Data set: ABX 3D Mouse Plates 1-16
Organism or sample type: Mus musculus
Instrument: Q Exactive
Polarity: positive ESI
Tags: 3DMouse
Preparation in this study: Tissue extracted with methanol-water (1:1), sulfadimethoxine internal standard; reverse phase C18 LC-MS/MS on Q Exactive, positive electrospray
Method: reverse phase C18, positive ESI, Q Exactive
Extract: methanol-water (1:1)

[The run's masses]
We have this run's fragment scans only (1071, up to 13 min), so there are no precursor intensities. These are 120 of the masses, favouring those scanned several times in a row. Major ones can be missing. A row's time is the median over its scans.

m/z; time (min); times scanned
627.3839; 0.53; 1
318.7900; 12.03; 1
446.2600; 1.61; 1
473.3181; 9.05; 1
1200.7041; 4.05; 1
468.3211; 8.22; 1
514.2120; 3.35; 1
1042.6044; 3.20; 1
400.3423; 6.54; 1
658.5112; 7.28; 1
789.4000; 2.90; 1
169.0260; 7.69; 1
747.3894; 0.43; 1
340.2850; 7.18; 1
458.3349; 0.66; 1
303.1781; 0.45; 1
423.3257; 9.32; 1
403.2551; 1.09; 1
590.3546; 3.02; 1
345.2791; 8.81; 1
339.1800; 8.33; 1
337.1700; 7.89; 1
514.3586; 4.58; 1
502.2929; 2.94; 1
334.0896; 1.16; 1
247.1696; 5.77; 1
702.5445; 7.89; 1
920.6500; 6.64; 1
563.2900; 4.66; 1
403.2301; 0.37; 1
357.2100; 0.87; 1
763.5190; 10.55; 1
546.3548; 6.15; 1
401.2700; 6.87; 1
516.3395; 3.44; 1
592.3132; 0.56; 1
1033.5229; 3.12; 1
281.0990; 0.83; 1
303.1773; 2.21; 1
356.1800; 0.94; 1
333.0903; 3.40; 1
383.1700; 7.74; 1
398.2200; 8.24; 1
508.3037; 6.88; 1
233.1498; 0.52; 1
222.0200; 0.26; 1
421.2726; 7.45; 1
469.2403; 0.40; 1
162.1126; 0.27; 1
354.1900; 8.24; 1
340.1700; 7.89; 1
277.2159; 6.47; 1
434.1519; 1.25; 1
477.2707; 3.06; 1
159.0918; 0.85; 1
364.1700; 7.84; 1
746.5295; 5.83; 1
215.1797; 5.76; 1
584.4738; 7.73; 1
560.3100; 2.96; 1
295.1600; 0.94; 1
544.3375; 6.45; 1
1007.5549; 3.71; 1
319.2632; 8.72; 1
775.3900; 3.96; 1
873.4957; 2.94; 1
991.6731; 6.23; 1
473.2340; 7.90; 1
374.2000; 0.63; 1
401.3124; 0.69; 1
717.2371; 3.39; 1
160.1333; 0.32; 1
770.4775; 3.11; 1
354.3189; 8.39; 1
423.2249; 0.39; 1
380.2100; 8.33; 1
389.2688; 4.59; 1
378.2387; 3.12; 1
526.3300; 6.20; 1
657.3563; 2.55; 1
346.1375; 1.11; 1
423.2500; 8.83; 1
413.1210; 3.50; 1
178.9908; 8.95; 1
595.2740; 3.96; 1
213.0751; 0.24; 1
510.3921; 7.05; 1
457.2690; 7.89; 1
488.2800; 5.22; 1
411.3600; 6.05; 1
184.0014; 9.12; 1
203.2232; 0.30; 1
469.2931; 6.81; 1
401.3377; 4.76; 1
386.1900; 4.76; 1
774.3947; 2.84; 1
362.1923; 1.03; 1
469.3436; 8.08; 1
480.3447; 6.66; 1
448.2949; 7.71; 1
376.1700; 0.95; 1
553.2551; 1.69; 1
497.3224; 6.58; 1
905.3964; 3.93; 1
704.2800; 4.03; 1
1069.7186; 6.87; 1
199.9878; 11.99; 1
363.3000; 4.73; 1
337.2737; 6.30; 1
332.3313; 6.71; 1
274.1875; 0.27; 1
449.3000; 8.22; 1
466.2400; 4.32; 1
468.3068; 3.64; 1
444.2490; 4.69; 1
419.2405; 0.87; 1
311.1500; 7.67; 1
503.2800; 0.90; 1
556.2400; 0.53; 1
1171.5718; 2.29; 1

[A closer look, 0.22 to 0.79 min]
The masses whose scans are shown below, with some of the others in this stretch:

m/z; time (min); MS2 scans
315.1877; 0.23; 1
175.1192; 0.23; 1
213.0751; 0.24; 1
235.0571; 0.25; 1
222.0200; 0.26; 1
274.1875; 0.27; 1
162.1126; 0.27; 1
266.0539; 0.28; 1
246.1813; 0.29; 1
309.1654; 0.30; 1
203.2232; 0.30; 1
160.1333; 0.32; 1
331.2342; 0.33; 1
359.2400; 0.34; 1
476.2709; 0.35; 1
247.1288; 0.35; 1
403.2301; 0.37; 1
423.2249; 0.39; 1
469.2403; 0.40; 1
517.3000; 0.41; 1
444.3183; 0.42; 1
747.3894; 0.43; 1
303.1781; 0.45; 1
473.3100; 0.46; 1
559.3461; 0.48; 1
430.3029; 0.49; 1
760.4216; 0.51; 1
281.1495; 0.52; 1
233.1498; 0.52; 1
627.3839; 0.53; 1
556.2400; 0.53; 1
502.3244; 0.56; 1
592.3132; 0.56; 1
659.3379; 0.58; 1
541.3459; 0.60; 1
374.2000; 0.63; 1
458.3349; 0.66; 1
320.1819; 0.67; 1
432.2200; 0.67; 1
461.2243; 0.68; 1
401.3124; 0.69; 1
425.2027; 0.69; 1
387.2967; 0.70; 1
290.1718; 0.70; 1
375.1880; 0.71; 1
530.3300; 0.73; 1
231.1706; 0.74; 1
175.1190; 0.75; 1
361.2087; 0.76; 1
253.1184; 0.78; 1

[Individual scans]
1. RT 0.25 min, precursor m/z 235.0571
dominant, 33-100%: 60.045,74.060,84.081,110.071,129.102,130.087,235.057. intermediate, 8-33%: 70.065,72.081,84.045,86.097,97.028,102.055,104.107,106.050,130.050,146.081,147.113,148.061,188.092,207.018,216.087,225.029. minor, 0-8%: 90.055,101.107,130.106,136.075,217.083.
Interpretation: Ion formula C6H13KN4NaO2+; adduct and structure open. Another ion of the same compound would help confirm this.
Peak formulas, by exact mass:
- 235.057: C6H13KN4NaO2+ (precursor)
- 129.102: C6H13N2O+
- 110.071: C5H8N3+
- 102.055: C4H8NO2+
- 101.107: C5H13N2+
- 90.055: C3H8NO2+
- 86.097: C5H12N+
- 84.081: C5H10N+
- 84.045: C4H6NO+
- 74.060: C3H8NO+
- 72.081: C4H10N+
- 70.065: C4H8N+
- 60.045: C2H6NO+

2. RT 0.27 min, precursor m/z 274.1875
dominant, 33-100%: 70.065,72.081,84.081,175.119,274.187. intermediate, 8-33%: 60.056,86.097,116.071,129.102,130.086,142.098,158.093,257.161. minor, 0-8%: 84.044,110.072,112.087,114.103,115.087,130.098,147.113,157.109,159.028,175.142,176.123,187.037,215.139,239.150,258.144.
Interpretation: Likely formula C11H23N5O3 ([M+H]+, ion C11H24N5O3+). Class: Carboxylic acids and derivatives.
Peak formulas, by exact mass:
- 274.187: C11H24N5O3+ (precursor)
- 257.161: C11H21N4O3+ (loss of NH3)
- 239.150: C11H19N4O2+ (loss of H2O + NH3)
- 215.139: C10H19N2O3+ (loss of CH5N3)
- 175.119: C6H15N4O2+ (loss of C5H9NO)
- 158.093: C6H12N3O2+
- 157.109: C6H13N4O+
- 147.113: C6H15N2O2+
- 142.098: C6H12N3O+
- 130.098: C5H12N3O+
- 130.086: C6H12NO2+
- 129.102: C6H13N2O+
- 116.071: C5H10NO2+
- 115.087: C5H11N2O+
- 114.103: C5H12N3+
- 112.087: C5H10N3+
- 110.072: C5H8N3+
- 86.097: C5H12N+
- 84.081: C5H10N+
- 84.044: C4H6NO+
- 72.081: C4H10N+
- 70.065: C4H8N+
Ranked candidates for C11H23N5O3 [M+H]+:
- Arg-Val, CC(C)C(NC(=O)C(N)CCCNC(=N)N)C(=O)O (0.06)
- Valylarginine, CC(C)C(N)C(=O)NC(CCCNC(=N)N)C(=O)O (0.04)
- none of these (0.90)

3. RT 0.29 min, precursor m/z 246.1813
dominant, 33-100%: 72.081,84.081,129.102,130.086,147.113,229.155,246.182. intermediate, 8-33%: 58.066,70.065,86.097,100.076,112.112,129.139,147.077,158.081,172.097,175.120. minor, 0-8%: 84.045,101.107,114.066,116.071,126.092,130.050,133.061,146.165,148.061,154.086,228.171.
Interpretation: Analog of Lysyl-Isoleucine (CCC(C)C(NC(=O)C(N)CCCCN)C(=O)O); mass difference -14.0157, -CH2. Formula C11H23N3O3, [M+H]+. The formula is firmer than the structure.
Peak formulas, by exact mass:
- 246.182: C11H24N3O3+ (precursor)
- 229.155: C11H21N2O3+ (loss of NH3)
- 228.171: C11H22N3O2+ (loss of H2O)
- 147.113: C6H15N2O2+ (loss of C5H9NO)
- 147.077: C5H11N2O3+ (loss of C6H13N)
- 133.061: C4H9N2O3+
- 130.086: C6H12NO2+
- 130.050: C5H8NO3+
- 129.102: C6H13N2O+
- 116.071: C5H10NO2+
- 101.107: C5H13N2+
- 100.076: C5H10NO+
- 86.097: C5H12N+
- 84.081: C5H10N+
- 84.045: C4H6NO+
- 72.081: C4H10N+
- 70.065: C4H8N+
- 58.066: C3H8N+

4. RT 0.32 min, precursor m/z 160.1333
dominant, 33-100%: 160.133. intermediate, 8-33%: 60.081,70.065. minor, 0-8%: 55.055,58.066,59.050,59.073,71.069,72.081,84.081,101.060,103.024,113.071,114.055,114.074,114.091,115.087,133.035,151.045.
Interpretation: Ion formula C8H18NO2+; adduct and structure open.
Peak formulas, by exact mass:
- 160.133: C8H18NO2+ (precursor)
- 114.091: C6H12NO+ (loss of C2H6O)
- 101.060: C5H9O2+ (loss of C3H9N)
- 70.065: C4H8N+ (loss of C4H10O2)
- 60.081: C3H10N+
- 59.050: C3H7O+
- 58.066: C3H8N+
- 55.055: C4H7+

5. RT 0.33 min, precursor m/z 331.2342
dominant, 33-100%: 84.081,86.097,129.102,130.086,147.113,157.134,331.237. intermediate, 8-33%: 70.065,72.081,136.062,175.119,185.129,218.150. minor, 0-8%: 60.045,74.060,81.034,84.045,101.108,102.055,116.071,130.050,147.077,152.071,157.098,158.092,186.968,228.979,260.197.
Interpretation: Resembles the [M+H]+ spectrum of isoleucylisoleucyllysine (CCC(C)C(N)C(=O)NC(C(=O)NC(CCCCN)C(=O)O)C(C)CC, m/z 373.2809); the precursor differs by -C3H6. Ion C15H31N4O4+, neutral C15H30N4O4. The scaffold is a hypothesis.
Peak formulas, by exact mass:
- 331.237: C15H31N4O4+ (precursor)
- 260.197: C12H26N3O3+ (loss of C3H5NO)
- 218.150: C9H20N3O3+
- 185.129: C9H17N2O2+
- 157.134: C8H17N2O+
- 147.113: C6H15N2O2+
- 130.086: C6H12NO2+
- 130.050: C5H8NO3+
- 129.102: C6H13N2O+
- 116.071: C5H10NO2+
- 102.055: C4H8NO2+
- 101.108: C5H13N2+
- 86.097: C5H12N+
- 84.081: C5H10N+
- 84.045: C4H6NO+
- 74.060: C3H8NO+
- 72.081: C4H10N+
- 70.065: C4H8N+

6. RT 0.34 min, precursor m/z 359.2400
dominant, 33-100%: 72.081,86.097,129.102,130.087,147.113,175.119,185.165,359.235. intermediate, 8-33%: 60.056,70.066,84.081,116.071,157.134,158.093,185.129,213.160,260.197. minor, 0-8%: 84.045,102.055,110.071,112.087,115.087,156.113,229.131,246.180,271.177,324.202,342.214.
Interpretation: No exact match. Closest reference: leucylisoleucylarginine, CCC(C)C(NC(=O)C(N)CC(C)C)C(=O)NC(CCCN=C(N)N)C(=O)O ([M+H]+ 401.2871), shifted by -42.0470 (-C3H6). Ion C15H31N6O4+, neutral C15H30N6O4. The formula is firmer than the structure.
Peak formulas, by exact mass:
- 342.214: C15H28N5O4+ (loss of NH3)
- 324.202: C15H26N5O3+ (loss of H2O + NH3)
- 271.177: C12H23N4O3+ (loss of C3H8N2O)
- 185.129: C9H17N2O2+
- 175.119: C6H15N4O2+
- 158.093: C6H12N3O2+
- 157.134: C8H17N2O+
- 156.113: C7H14N3O+
- 147.113: C6H15N2O2+
- 130.087: C6H12NO2+
- 129.102: C6H13N2O+
- 116.071: C5H10NO2+
- 115.087: C5H11N2O+
- 112.087: C5H10N3+
- 110.071: C5H8N3+
- 102.055: C4H8NO2+
- 86.097: C5H12N+
- 84.081: C5H10N+
- 84.045: C4H6NO+
- 72.081: C4H10N+
- 70.066: C4H8N+

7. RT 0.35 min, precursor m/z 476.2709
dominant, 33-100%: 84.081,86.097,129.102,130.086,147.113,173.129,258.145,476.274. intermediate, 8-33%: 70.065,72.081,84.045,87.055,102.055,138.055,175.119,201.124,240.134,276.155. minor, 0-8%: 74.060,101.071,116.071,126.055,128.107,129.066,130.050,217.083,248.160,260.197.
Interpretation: Likely formula C20H37N5O8 ([M+H]+, ion C20H38N5O8+). Class: Polypeptides.
Peak formulas, by exact mass:
- 476.274: C20H38N5O8+ (precursor)
- 276.155: C11H22N3O5+
- 260.197: C12H26N3O3+
- 258.145: C11H20N3O4+
- 248.160: C10H22N3O4+
- 240.134: C11H18N3O3+
- 217.083: C8H13N2O5+
- 201.124: C9H17N2O3+
- 175.119: C6H15N4O2+
- 173.129: C8H17N2O2+
- 147.113: C6H15N2O2+
- 138.055: C7H8NO2+
- 130.086: C6H12NO2+
- 130.050: C5H8NO3+
- 129.102: C6H13N2O+
- 129.066: C5H9N2O2+
- 128.107: C7H14NO+
- 126.055: C6H8NO2+
- 116.071: C5H10NO2+
- 102.055: C4H8NO2+
- 101.071: C4H9N2O+
- 87.055: C3H7N2O+
- 86.097: C5H12N+
- 84.081: C5H10N+
- 84.045: C4H6NO+
- 74.060: C3H8NO+
- 72.081: C4H10N+
- 70.065: C4H8N+
Ranked candidates for C20H37N5O8 [M+H]+:
- CC(C)CC(NC(=O)C(N)CO)C(=O)NC(CCC(=O)O)C(=O)NC(CCCCN)C(=O)O (in silico) (0.06)
- CCC(C)C(NC(=O)C(N)CO)C(=O)NC(CCC(=O)O)C(=O)NC(CCCCN)C(=O)O (in silico) (0.04)
- CC(C)CC(N)C(=O)NC(CO)C(=O)NC(CCC(=O)O)C(=O)NC(CCCCN)C(=O)O (in silico) (0.03)
- none of these (0.87)

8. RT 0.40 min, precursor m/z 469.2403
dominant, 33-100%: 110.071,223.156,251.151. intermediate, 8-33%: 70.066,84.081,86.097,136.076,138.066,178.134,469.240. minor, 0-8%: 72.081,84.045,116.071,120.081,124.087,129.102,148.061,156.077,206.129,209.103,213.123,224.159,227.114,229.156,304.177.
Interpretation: Likely formula C20H32N6O7 ([M+H]+, ion C20H33N6O7+).
Peak formulas, by exact mass:
- 469.240: C20H33N6O7+ (precursor)
- 251.151: C12H19N4O2+
- 229.156: C11H21N2O3+
- 227.114: C9H15N4O3+
- 223.156: C11H19N4O+
- 213.123: C10H17N2O3+
- 206.129: C11H16N3O+
- 178.134: C10H16N3+
- 156.077: C6H10N3O2+
- 148.061: C5H10NO4+
- 138.066: C6H8N3O+
- 136.076: C8H10NO+
- 129.102: C6H13N2O+
- 124.087: C6H10N3+
- 110.071: C5H8N3+
- 86.097: C5H12N+
- 84.081: C5H10N+
- 84.045: C4H6NO+
- 70.066: C4H8N+
Ranked candidates for C20H32N6O7 [M+H]+:
- CC(C)CC(N)C(=O)NC(Cc1cnc[nH]1)C(=O)NC(C)C(=O)NC(CCC(=O)O)C(=O)O (in silico) (0.08)
- CCC(C)C(N)C(=O)NC(Cc1cnc[nH]1)C(=O)NC(C)C(=O)NC(CCC(=O)O)C(=O)O (in silico) (0.04)
- CCC(C)C(NC(=O)C(N)Cc1cnc[nH]1)C(=O)NC(C)C(=O)NC(CCC(=O)O)C(=O)O (in silico) (0.03)
- none of these (0.85)

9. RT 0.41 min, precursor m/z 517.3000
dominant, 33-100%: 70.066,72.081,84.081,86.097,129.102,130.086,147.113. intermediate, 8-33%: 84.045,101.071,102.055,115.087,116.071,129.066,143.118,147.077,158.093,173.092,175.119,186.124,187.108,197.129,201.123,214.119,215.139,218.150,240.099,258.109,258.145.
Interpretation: Tentative composition C22H41N6O8+.
Peak formulas, by exact mass:
- 258.145: C11H20N3O4+
- 258.109: C10H16N3O5+
- 240.099: C10H14N3O4+
- 218.150: C9H20N3O3+
- 215.139: C10H19N2O3+
- 214.119: C9H16N3O3+
- 201.123: C9H17N2O3+
- 197.129: C10H17N2O2+
- 187.108: C8H15N2O3+
- 186.124: C8H16N3O2+
- 175.119: C6H15N4O2+
- 173.092: C7H13N2O3+
- 158.093: C6H12N3O2+
- 147.113: C6H15N2O2+
- 147.077: C5H11N2O3+
- 143.118: C7H15N2O+
- 130.086: C6H12NO2+
- 129.102: C6H13N2O+
- 129.066: C5H9N2O2+
- 116.071: C5H10NO2+
- 115.087: C5H11N2O+
- 102.055: C4H8NO2+
- 101.071: C4H9N2O+
- 86.097: C5H12N+
- 84.081: C5H10N+
- 84.045: C4H6NO+
- 72.081: C4H10N+
- 70.066: C4H8N+

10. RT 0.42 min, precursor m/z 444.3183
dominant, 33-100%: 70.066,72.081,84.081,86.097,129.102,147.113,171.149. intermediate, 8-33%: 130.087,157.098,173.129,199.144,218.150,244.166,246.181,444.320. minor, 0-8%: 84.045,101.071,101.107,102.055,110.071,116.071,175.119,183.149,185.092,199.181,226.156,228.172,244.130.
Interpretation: Likely formula C21H41N5O5 ([M+H]+, ion C21H42N5O5+). Class: Polypeptides.
Peak formulas, by exact mass:
- 444.320: C21H42N5O5+ (precursor)
- 246.181: C11H24N3O3+
- 244.166: C11H22N3O3+
- 244.130: C10H18N3O4+
- 228.172: C11H22N3O2+
- 226.156: C11H20N3O2+
- 218.150: C9H20N3O3+
- 199.181: C11H23N2O+
- 199.144: C10H19N2O2+
- 185.092: C8H13N2O3+
- 183.149: C10H19N2O+
- 175.119: C6H15N4O2+
- 173.129: C8H17N2O2+
- 171.149: C9H19N2O+
- 157.098: C7H13N2O2+
- 147.113: C6H15N2O2+
- 130.087: C6H12NO2+
- 129.102: C6H13N2O+
- 116.071: C5H10NO2+
- 110.071: C5H8N3+
- 102.055: C4H8NO2+
- 101.107: C5H13N2+
- 101.071: C4H9N2O+
- 86.097: C5H12N+
- 84.081: C5H10N+
- 84.045: C4H6NO+
- 72.081: C4H10N+
- 70.066: C4H8N+
Ranked candidates for C21H41N5O5 [M+H]+:
- CC(C)C(N)C(=O)NC(C(=O)NC(C(=O)NC(CCCCN)C(=O)O)C(C)C)C(C)C (in silico) (0.16)
- none of these (0.84)

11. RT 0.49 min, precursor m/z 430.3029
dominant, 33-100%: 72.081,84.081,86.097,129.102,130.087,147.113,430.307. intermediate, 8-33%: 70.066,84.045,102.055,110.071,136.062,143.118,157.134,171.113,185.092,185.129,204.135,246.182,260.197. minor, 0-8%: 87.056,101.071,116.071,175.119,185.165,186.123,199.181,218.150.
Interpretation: Level 3: related to the [M+H]+ ion of leucylvalyllysine, CC(C)CC(N)C(=O)NC(C(=O)NC(CCCCN)C(=O)O)C(C)C, with +C3H5NO (+71.0371 Da). So [M+H]+ of C20H39N5O5. The formula is firmer than the structure.
Peak formulas, by exact mass:
- 430.307: C20H40N5O5+ (precursor)
- 260.197: C12H26N3O3+
- 246.182: C11H24N3O3+
- 218.150: C9H20N3O3+
- 185.165: C10H21N2O+
- 185.092: C8H13N2O3+
- 157.134: C8H17N2O+
- 147.113: C6H15N2O2+
- 143.118: C7H15N2O+
- 130.087: C6H12NO2+
- 129.102: C6H13N2O+
- 116.071: C5H10NO2+
- 110.071: C5H8N3+
- 102.055: C4H8NO2+
- 101.071: C4H9N2O+
- 87.056: C3H7N2O+
- 86.097: C5H12N+
- 84.081: C5H10N+
- 84.045: C4H6NO+
- 72.081: C4H10N+
- 70.066: C4H8N+

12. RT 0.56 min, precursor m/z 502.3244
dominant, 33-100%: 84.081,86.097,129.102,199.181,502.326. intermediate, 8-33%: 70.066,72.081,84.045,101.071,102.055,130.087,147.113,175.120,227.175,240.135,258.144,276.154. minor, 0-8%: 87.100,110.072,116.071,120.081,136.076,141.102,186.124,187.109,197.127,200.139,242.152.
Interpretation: Likely formula C23H43N5O7 ([M+H]+, ion C23H44N5O7+). Class: Polypeptides.
Peak formulas, by exact mass:
- 502.326: C23H44N5O7+ (precursor)
- 258.144: C11H20N3O4+
- 240.135: C11H18N3O3+
- 227.175: C12H23N2O2+
- 200.139: C9H18N3O2+
- 199.181: C11H23N2O+
- 175.120: C6H15N4O2+
- 147.113: C6H15N2O2+
- 136.076: C8H10NO+
- 130.087: C6H12NO2+
- 129.102: C6H13N2O+
- 120.081: C8H10N+
- 116.071: C5H10NO2+
- 110.072: C5H8N3+
- 102.055: C4H8NO2+
- 101.071: C4H9N2O+
- 86.097: C5H12N+
- 84.081: C5H10N+
- 84.045: C4H6NO+
- 72.081: C4H10N+
- 70.066: C4H8N+

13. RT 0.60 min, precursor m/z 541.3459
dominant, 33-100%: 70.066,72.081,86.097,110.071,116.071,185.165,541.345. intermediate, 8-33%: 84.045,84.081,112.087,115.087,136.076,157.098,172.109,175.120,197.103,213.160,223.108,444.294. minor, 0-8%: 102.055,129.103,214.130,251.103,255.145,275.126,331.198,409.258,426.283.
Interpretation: Likely formula C24H44N8O6 ([M+H]+, ion C24H45N8O6+). Class: Polypeptides.
Peak formulas, by exact mass:
- 541.345: C24H45N8O6+ (precursor)
- 444.294: C19H38N7O5+ (loss of C5H7NO)
- 426.283: C19H36N7O4+
- 331.198: C14H27N4O5+
- 275.126: C12H15N6O2+
- 255.145: C11H19N4O3+
- 251.103: C12H15N2O4+
- 223.108: C11H15N2O3+
- 214.130: C8H16N5O2+
- 213.160: C11H21N2O2+
- 185.165: C10H21N2O+
- 175.120: C6H15N4O2+
- 172.109: C7H14N3O2+
- 157.098: C7H13N2O2+
- 136.076: C8H10NO+
- 129.103: C6H13N2O+
- 116.071: C5H10NO2+
- 115.087: C5H11N2O+
- 112.087: C5H10N3+
- 110.071: C5H8N3+
- 102.055: C4H8NO2+
- 86.097: C5H12N+
- 84.081: C5H10N+
- 84.045: C4H6NO+
- 72.081: C4H10N+
- 70.066: C4H8N+

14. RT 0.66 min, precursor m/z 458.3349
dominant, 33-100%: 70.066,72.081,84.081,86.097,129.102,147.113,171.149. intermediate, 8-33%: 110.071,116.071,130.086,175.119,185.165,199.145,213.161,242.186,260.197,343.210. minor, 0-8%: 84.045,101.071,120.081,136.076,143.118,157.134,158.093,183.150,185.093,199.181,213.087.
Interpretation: Likely formula C22H43N5O5 ([M+H]+, ion C22H44N5O5+). Class: Polypeptides.
Peak formulas, by exact mass:
- 343.210: C16H29N3O5+•
- 260.197: C12H26N3O3+
- 242.186: C12H24N3O2+
- 213.161: C11H21N2O2+
- 199.181: C11H23N2O+
- 199.145: C10H19N2O2+
- 185.165: C10H21N2O+
- 185.093: C8H13N2O3+
- 183.150: C10H19N2O+
- 175.119: C6H15N4O2+
- 171.149: C9H19N2O+
- 158.093: C6H12N3O2+
- 147.113: C6H15N2O2+
- 143.118: C7H15N2O+
- 136.076: C8H10NO+
- 130.086: C6H12NO2+
- 129.102: C6H13N2O+
- 120.081: C8H10N+
- 116.071: C5H10NO2+
- 110.071: C5H8N3+
- 101.071: C4H9N2O+
- 86.097: C5H12N+
- 84.081: C5H10N+
- 84.045: C4H6NO+
- 72.081: C4H10N+
- 70.066: C4H8N+
Ranked candidates for C22H43N5O5 [M+H]+:
- CC(C)CC(NC(=O)C(NC(=O)C(N)C(C)C)C(C)C)C(=O)NC(CCCCN)C(=O)O (in silico) (0.08)
- CCC(C)C(NC(=O)C(NC(=O)C(N)C(C)C)C(C)C)C(=O)NC(CCCCN)C(=O)O (in silico) (0.03)
- none of these (0.89)

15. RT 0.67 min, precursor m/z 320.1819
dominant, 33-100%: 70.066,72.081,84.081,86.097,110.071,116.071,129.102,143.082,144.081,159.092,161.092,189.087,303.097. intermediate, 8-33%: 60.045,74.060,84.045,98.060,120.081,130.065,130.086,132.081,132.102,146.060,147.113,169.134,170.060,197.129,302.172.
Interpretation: Likely formula C13H25N3O6 ([M+H]+, ion C13H26N3O6+).
Peak formulas, by exact mass:
- 302.172: C13H24N3O5+ (loss of H2O)
- 197.129: C10H17N2O2+
- 189.087: C7H13N2O4+
- 170.060: C11H8NO+
- 169.134: C9H17N2O+
- 161.092: C6H13N2O3+
- 159.092: C10H11N2+
- 147.113: C6H15N2O2+
- 146.060: C9H8NO+
- 144.081: C10H10N+
- 143.082: C6H11N2O2+
- 132.102: C6H14NO2+
- 132.081: C9H10N+
- 130.086: C6H12NO2+
- 130.065: C9H8N+
- 129.102: C6H13N2O+
- 120.081: C8H10N+
- 116.071: C5H10NO2+
- 110.071: C5H8N3+
- 98.060: C5H8NO+
- 86.097: C5H12N+
- 84.081: C5H10N+
- 84.045: C4H6NO+
- 74.060: C3H8NO+
- 72.081: C4H10N+
- 70.066: C4H8N+
- 60.045: C2H6NO+
Ranked candidates for C13H25N3O6 [M+H]+:
- Ser-Thr-Ile, CCC(C)C(NC(=O)C(NC(=O)C(N)CO)C(C)O)C(=O)O (0.14)
- Ser-Thr-Leu, CC(C)CC(NC(=O)C(NC(=O)C(N)CO)C(C)O)C(=O)O (0.10)
- none of these (0.76)

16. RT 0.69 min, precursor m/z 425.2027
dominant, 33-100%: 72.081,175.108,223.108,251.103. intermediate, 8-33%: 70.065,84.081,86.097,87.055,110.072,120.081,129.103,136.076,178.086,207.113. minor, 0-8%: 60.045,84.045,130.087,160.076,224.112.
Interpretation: Likely formula C19H28N4O7 ([M+H]+, ion C19H29N4O7+).
Peak formulas, by exact mass:
- 251.103: C12H15N2O4+
- 223.108: C11H15N2O3+
- 207.113: C11H15N2O2+
- 178.086: C10H12NO2+
- 175.108: C7H15N2O3+
- 160.076: C10H10NO+
- 136.076: C8H10NO+
- 130.087: C6H12NO2+
- 129.103: C6H13N2O+
- 120.081: C8H10N+
- 110.072: C5H8N3+
- 87.055: C3H7N2O+
- 86.097: C5H12N+
- 84.081: C5H10N+
- 84.045: C4H6NO+
- 72.081: C4H10N+
- 70.065: C4H8N+
- 60.045: C2H6NO+
Ranked candidates for C19H28N4O7 [M+H]+:
- CC(C)C(NC(=O)C(Cc1ccc(O)cc1)NC(=O)C(N)CO)C(=O)NCC(=O)O (in silico) (0.20)
- none of these (0.80)

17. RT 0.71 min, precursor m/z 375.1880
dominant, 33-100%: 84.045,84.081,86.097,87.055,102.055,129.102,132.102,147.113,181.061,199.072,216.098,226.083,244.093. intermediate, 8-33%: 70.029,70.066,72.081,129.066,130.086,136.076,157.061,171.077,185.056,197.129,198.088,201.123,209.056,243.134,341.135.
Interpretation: Likely formula C15H26N4O7 ([M+H]+, ion C15H27N4O7+).
Peak formulas, by exact mass:
- 244.093: C9H14N3O5+
- 243.134: C11H19N2O4+
- 226.083: C9H12N3O4+
- 216.098: C8H14N3O4+
- 201.123: C9H17N2O3+
- 199.072: C8H11N2O4+
- 198.088: C8H12N3O3+
- 197.129: C10H17N2O2+
- 185.056: C7H9N2O4+
- 181.061: C8H9N2O3+
- 171.077: C7H11N2O3+
- 157.061: C6H9N2O3+
- 147.113: C6H15N2O2+
- 136.076: C8H10NO+
- 132.102: C6H14NO2+
- 130.086: C6H12NO2+
- 129.102: C6H13N2O+
- 129.066: C5H9N2O2+
- 102.055: C4H8NO2+
- 87.055: C3H7N2O+
- 86.097: C5H12N+
- 84.081: C5H10N+
- 84.045: C4H6NO+
- 72.081: C4H10N+
- 70.066: C4H8N+
- 70.029: C3H4NO+
Ranked candidates for C15H26N4O7 [M+H]+:
- Asn-Glu-Ile, CCC(C)C(NC(=O)C(CCC(=O)O)NC(=O)C(N)CC(N)=O)C(=O)O (0.09)
- Asn-Glu-Leu, CC(C)CC(NC(=O)C(CCC(=O)O)NC(=O)C(N)CC(N)=O)C(=O)O (0.06)
- none of these (0.85)

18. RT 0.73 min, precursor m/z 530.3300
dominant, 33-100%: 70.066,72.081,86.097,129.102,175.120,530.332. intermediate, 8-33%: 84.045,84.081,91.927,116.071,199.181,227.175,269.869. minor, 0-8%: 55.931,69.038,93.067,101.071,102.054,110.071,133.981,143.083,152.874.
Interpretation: Ion formula C23H44N7O7+; adduct and structure open.
Peak formulas, by exact mass:
- 530.332: C23H44N7O7+ (precursor)
- 227.175: C12H23N2O2+
- 199.181: C11H23N2O+
- 175.120: C6H15N4O2+
- 129.102: C6H13N2O+
- 116.071: C5H10NO2+
- 110.071: C5H8N3+
- 102.054: C4H8NO2+
- 101.071: C4H9N2O+
- 93.067: C2H9N2O2+
- 86.097: C5H12N+
- 84.081: C5H10N+
- 84.045: C4H6NO+
- 72.081: C4H10N+
- 70.066: C4H8N+

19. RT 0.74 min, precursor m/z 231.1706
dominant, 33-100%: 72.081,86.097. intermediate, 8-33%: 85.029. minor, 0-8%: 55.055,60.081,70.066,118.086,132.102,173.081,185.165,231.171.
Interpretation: [M+H]+ of C11H22N2O3. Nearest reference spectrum ValylIsoleucine, CCC(C)C(NC(=O)C(N)C(C)C)C(=O)O; the fit is partial, so an isomer is as likely. The spectrum does not separate it from Leucylvaline (CC(C)CC(N)C(=O)NC(C(=O)O)C(C)C).
Peak formulas, by exact mass:
- 231.171: C11H23N2O3+ (precursor)
- 185.165: C10H21N2O+ (loss of CH2O2)
- 132.102: C6H14NO2+ (loss of C5H9NO)
- 86.097: C5H12N+
- 72.081: C4H10N+
- 70.066: C4H8N+
- 55.055: C4H7+

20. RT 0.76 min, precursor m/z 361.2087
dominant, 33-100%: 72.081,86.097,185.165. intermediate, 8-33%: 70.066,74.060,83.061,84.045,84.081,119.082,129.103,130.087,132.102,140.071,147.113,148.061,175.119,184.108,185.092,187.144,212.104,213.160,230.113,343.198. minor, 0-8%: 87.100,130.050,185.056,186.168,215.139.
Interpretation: Likely formula C15H28N4O6 ([M+H]+, ion C15H29N4O6+).
Peak formulas, by exact mass:
- 343.198: C15H27N4O5+ (loss of H2O)
- 230.113: C9H16N3O4+
- 215.139: C10H19N2O3+
- 213.160: C11H21N2O2+
- 212.104: C9H14N3O3+
- 187.144: C9H19N2O2+
- 185.165: C10H21N2O+
- 185.092: C8H13N2O3+
- 185.056: C7H9N2O4+
- 184.108: C8H14N3O2+
- 175.119: C6H15N4O2+
- 148.061: C5H10NO4+
- 147.113: C6H15N2O2+
- 140.071: C7H10NO2+
- 132.102: C6H14NO2+
- 130.087: C6H12NO2+
- 130.050: C5H8NO3+
- 129.103: C6H13N2O+
- 119.082: C4H11N2O2+
- 86.097: C5H12N+
- 84.081: C5H10N+
- 84.045: C4H6NO+
- 83.061: C4H7N2+
- 74.060: C3H8NO+
- 72.081: C4H10N+
- 70.066: C4H8N+

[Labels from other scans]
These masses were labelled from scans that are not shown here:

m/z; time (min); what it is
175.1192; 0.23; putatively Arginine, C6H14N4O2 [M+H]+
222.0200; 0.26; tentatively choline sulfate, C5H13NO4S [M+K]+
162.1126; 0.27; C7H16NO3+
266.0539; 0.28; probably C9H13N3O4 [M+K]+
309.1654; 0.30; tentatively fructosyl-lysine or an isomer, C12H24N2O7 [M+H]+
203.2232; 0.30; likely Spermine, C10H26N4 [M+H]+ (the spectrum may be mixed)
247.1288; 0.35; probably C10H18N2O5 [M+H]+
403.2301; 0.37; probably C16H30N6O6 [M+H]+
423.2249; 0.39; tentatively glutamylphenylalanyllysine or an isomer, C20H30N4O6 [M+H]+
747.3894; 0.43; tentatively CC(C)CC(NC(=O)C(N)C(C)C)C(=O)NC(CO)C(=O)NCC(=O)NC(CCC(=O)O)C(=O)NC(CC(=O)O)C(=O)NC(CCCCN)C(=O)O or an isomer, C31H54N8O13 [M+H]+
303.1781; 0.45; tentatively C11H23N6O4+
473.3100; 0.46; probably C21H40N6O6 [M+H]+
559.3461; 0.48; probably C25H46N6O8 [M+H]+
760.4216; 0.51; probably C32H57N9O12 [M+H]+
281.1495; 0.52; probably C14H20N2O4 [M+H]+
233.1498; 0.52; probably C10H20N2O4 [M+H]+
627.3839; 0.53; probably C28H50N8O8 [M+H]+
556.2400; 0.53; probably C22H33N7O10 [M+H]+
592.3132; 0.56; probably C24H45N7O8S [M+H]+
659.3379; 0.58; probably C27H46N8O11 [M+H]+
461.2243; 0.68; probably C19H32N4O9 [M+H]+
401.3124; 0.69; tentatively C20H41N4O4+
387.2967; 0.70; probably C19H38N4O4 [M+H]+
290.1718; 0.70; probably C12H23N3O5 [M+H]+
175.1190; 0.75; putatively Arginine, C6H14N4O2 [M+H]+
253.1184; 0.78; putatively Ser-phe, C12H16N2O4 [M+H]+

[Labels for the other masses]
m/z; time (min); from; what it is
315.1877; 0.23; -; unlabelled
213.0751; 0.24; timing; probably [M+K]+ of the molecule that gives 175.1192 (putatively Arginine)
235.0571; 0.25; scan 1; probably C6H13KN4NaO2+
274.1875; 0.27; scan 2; probably C11H23N5O3 [M+H]+
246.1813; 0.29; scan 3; probably C11H23N3O3 [M+H]+
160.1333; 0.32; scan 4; C8H18NO2+
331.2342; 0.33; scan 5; probably C15H30N4O4 [M+H]+
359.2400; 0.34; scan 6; probably C15H30N6O4 [M+H]+
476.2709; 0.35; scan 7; probably C20H37N5O8 [M+H]+
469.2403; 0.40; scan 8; probably C20H32N6O7 [M+H]+
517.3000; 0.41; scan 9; tentatively C22H41N6O8+
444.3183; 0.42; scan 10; probably C21H41N5O5 [M+H]+
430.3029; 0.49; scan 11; probably C20H39N5O5 [M+H]+
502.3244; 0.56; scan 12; probably C23H43N5O7 [M+H]+
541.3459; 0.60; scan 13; probably C24H44N8O6 [M+H]+
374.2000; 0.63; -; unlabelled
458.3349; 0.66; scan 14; probably C22H43N5O5 [M+H]+
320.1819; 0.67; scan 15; probably C13H25N3O6 [M+H]+
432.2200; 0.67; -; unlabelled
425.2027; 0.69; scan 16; probably C19H28N4O7 [M+H]+
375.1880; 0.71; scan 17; probably C15H26N4O7 [M+H]+
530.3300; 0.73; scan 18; C23H44N7O7+
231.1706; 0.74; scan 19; tentatively ValylIsoleucine or an isomer, C11H22N2O3 [M+H]+
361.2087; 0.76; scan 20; probably C15H28N4O6 [M+H]+

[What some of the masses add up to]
- At 0.23 min, 2 masses probably come from one molecule, putatively Arginine (C6H14N4O2): 175.1192 [M+H]+ and 213.0751 [M+K]+.